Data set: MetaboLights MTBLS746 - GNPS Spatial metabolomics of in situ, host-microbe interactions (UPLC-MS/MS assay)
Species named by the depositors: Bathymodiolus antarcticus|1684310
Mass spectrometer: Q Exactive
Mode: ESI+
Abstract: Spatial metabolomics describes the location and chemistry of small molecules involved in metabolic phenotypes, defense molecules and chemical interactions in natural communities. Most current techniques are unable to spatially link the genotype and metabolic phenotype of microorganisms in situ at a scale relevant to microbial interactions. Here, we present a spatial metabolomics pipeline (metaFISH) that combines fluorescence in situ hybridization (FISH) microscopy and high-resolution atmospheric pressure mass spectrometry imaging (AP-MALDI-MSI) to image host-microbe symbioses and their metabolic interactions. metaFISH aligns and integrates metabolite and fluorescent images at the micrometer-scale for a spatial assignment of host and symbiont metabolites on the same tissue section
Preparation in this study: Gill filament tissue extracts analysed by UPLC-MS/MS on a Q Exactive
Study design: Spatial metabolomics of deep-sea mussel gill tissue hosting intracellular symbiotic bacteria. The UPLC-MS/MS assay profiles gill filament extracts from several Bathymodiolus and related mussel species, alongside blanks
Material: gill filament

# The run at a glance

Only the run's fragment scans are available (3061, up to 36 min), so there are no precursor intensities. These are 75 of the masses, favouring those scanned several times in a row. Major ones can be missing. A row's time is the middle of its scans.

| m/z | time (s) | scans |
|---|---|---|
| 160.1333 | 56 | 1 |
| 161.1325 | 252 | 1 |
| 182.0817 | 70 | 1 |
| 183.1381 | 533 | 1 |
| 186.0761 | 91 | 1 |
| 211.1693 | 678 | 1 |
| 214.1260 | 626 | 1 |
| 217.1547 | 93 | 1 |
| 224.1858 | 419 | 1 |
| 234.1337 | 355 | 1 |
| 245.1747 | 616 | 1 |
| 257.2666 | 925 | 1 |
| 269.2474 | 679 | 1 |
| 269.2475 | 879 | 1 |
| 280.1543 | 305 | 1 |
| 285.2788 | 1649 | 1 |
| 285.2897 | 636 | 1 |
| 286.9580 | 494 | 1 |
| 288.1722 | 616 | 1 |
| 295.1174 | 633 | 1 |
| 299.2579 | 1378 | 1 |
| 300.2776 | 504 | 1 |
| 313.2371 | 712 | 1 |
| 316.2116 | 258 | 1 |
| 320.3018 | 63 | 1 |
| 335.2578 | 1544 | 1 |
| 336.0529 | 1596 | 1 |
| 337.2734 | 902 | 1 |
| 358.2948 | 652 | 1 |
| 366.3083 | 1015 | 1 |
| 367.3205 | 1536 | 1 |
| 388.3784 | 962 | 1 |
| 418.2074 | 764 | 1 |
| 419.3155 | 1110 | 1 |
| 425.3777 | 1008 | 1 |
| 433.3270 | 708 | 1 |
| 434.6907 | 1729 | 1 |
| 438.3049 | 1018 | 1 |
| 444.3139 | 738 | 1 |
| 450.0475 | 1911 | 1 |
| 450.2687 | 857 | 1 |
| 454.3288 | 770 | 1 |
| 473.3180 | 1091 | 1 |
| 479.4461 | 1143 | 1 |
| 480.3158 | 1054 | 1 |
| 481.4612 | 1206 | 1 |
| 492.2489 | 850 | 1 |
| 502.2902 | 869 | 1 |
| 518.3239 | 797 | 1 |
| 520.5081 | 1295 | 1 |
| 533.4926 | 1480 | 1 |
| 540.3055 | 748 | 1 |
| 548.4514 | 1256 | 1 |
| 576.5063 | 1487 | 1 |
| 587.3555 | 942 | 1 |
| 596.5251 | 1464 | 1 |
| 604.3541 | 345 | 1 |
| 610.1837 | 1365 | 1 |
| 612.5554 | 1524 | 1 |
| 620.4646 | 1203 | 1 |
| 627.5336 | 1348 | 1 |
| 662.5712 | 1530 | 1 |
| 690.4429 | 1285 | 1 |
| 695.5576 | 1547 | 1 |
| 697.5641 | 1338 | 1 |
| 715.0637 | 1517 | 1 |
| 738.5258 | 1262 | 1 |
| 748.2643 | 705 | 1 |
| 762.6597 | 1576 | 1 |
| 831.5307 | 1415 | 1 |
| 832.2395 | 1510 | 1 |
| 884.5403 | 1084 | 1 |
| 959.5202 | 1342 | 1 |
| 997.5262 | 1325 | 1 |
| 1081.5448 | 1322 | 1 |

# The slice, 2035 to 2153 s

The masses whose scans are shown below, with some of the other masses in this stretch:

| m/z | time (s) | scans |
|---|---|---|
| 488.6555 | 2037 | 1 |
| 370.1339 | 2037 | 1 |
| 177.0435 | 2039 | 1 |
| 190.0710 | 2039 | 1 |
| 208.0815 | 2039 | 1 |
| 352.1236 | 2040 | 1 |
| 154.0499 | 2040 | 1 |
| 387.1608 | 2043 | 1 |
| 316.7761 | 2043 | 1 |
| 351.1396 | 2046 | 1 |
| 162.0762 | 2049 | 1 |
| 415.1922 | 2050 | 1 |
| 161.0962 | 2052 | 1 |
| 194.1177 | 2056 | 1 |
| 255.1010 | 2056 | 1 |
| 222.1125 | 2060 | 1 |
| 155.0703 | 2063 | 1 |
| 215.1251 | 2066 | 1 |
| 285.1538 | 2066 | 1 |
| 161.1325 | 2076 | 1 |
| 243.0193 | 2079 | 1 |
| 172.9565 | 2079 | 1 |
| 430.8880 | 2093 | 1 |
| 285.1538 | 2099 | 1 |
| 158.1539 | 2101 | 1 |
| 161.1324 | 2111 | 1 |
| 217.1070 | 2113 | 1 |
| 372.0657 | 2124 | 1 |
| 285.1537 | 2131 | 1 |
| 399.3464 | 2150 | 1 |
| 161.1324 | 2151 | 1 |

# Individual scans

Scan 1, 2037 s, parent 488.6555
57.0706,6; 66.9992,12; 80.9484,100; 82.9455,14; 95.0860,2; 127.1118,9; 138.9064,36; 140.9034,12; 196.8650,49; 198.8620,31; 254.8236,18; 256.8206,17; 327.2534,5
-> Likely inorganic or metal-containing ion.

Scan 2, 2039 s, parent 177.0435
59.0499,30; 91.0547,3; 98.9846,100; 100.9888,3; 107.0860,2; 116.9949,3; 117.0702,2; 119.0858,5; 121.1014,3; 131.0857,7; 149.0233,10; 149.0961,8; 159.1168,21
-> Low-mass fragments fit 59.0499 C3H7O+.

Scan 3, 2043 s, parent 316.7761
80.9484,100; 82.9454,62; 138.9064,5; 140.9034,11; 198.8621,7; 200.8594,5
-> Likely inorganic or metal-containing ion.

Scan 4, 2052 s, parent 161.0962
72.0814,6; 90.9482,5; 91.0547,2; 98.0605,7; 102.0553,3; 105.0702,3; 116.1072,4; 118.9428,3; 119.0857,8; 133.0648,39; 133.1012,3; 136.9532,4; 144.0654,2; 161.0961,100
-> Best ion formula, uncertain: C11H13O+. The call may need more than this one scan.
Peak assignments: m/z 91.0547 C7H7+ (loss of C4H6O); m/z 105.0702 C8H9+ (loss of C3H4O); m/z 119.0857 C9H11+ (loss of C2H2O); m/z 133.0648 C9H9O+ (loss of C2H4); m/z 133.1012 C10H13+ (loss of CO); m/z 161.0961 C11H13O+ precursor

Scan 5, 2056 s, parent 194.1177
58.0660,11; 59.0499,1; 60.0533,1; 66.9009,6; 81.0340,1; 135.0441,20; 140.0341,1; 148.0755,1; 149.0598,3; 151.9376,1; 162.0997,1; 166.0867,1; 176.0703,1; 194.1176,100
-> [M]+ of C11H16NO2; a weak lead is (4-carboxyphenyl)methyl-trimethylazanium, C[N+](C)(C)Cc1ccc(C(=O)O)cc1 or something close to it.
Peak assignments: m/z 58.0660 C3H8N+; m/z 59.0499 C3H7O+; m/z 135.0441 C8H7O2+ (loss of C3H9N); m/z 149.0598 C9H9O2+ (loss of C2H7N); m/z 194.1176 C11H16NO2+ precursor
Possible structures for C11H16NO2 [M]+ (probability): (4-carboxyphenyl)methyl-trimethylazanium, C[N+](C)(C)Cc1ccc(C(=O)O)cc1 (0.33); (3-carboxyphenyl)methyl-trimethylazanium, C[N+](C)(C)Cc1cccc(C(=O)O)c1 (0.06); not listed (0.61)

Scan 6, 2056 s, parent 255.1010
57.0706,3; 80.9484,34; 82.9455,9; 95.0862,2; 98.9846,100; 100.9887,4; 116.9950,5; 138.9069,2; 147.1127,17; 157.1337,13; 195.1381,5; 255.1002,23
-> Low-mass fragments fit 157.1337 C8H17N2O+, 147.1127 C6H15N2O2+.

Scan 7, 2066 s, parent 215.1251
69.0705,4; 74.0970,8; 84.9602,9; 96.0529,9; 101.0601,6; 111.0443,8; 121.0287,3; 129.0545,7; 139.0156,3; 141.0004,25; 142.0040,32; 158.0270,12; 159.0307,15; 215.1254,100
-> Best ion formula, uncertain: C9H20NaO4+. This ion alone may not settle the call.

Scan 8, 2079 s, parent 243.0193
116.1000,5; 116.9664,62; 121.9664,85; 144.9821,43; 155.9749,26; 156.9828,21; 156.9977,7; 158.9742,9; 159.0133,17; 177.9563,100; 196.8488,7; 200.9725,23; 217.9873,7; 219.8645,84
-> Likely inorganic or metal-containing ion.

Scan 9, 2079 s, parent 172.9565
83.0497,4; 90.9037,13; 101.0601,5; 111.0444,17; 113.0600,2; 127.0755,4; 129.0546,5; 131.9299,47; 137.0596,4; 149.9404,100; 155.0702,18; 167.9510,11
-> Likely inorganic or metal-containing ion.

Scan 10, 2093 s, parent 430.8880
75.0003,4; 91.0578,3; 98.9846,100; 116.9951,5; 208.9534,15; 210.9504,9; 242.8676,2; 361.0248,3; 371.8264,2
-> Likely inorganic or metal-containing ion.

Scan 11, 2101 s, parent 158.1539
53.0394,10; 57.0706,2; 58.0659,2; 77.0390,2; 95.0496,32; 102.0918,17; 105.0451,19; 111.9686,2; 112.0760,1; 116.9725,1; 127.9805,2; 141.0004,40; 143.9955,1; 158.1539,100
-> Likely formula C9H19NO ([M+H]+, ion C9H20NO+).

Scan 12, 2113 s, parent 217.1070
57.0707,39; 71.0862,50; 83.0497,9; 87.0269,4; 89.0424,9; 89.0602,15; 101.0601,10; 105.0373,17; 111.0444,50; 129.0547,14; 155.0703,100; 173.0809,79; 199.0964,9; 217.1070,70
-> [M+H]+ of C10H16O5; a weak lead is Lactone G (AA-DEG), O=C1CCCCC(=O)OCCOCCO1 or something close to it.
Peak assignments: m/z 57.0707 C4H9+; m/z 71.0862 C5H11+; m/z 83.0497 C5H7O+; m/z 89.0602 C4H9O2+; m/z 101.0601 C5H9O2+; m/z 111.0444 C6H7O2+; m/z 129.0547 C6H9O3+ (loss of C4H8O2); m/z 155.0703 C8H11O3+ (loss of C2H6O2); m/z 173.0809 C8H13O4+ (loss of C2H4O); m/z 199.0964 C10H15O4+ (loss of H2O); m/z 217.1070 C10H17O5+ precursor
Possible structures for C10H16O5 [M+H]+ (probability): Lactone G (AA-DEG), O=C1CCCCC(=O)OCCOCCO1 (0.30); not listed (0.70)

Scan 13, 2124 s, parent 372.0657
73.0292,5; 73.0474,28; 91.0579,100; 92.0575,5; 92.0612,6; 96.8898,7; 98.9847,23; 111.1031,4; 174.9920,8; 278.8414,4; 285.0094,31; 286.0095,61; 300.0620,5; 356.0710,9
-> Tentative formulas, best first: C15H19NO6PS+, score 0.15.

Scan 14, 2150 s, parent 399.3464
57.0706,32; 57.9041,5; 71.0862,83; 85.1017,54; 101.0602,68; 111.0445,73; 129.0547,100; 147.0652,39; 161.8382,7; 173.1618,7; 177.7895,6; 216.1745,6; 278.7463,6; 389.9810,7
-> Likely formula C24H46O4 ([M+H]+, ion C24H47O4+). Likely class: Fatty Acyls.
Peak assignments: m/z 57.0706 C4H9+; m/z 71.0862 C5H11+; m/z 85.1017 C6H13+; m/z 101.0602 C5H9O2+; m/z 111.0445 C6H7O2+; m/z 129.0547 C6H9O3+; m/z 147.0652 C6H11O4+
Possible structures for C24H46O4 [M+H]+ (probability): bis(7-methyloctyl) hexanedioate, CC(C)CCCCCCOC(=O)CCCCC(=O)OCCCCCCC(C)C (0.16); dinonyl hexanedioate, CCCCCCCCCOC(=O)CCCCC(=O)OCCCCCCCCC (0.03); not listed (0.81)

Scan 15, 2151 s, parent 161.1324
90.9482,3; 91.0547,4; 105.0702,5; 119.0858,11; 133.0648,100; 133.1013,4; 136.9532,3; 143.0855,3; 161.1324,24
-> Ion formula C12H17+; adduct and structure open.

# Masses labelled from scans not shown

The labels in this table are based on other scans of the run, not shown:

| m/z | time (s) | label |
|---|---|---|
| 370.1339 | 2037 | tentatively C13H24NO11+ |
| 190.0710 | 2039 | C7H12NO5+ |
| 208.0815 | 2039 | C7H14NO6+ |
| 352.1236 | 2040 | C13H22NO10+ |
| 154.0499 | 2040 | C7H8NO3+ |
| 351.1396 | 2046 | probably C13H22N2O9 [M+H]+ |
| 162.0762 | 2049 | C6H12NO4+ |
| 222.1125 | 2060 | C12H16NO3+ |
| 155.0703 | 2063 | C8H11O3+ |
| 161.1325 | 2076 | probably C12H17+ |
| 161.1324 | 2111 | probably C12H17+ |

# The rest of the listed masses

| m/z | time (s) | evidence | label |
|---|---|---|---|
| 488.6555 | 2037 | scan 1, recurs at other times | probably an inorganic or metal-containing ion (perhaps background, or a peak's tail) |
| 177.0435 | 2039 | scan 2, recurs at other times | no label (perhaps background, or a peak's tail) |
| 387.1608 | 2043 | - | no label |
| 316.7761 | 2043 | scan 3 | probably an inorganic or metal-containing ion |
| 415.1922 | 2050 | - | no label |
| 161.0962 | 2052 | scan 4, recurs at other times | tentatively C11H13O+ (perhaps background, or a peak's tail) |
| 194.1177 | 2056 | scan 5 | tentatively (4-carboxyphenyl)methyl-trimethylazanium or an isomer, C11H16NO2 [M]+, usually a lab contaminant |
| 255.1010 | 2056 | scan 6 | no label |
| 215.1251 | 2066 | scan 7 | tentatively C9H20NaO4+ |
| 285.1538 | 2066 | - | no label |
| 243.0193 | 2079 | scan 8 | probably an inorganic or metal-containing ion |
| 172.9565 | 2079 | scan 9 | probably an inorganic or metal-containing ion |
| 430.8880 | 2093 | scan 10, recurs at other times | probably an inorganic or metal-containing ion (perhaps background, or a peak's tail) |
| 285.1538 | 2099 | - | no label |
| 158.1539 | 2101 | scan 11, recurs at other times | probably C9H19NO [M+H]+ (perhaps background, or a peak's tail) |
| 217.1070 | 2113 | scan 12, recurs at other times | tentatively Lactone G (AA-DEG) or an isomer, C10H16O5 [M+H]+, usually a lab contaminant (perhaps background, or a peak's tail) |
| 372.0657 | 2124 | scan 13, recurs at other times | no label (perhaps background, or a peak's tail) |
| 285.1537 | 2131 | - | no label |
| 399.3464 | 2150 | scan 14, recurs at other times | probably C24H46O4 [M+H]+ (perhaps background, or a peak's tail) |
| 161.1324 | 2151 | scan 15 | probably C12H17+ |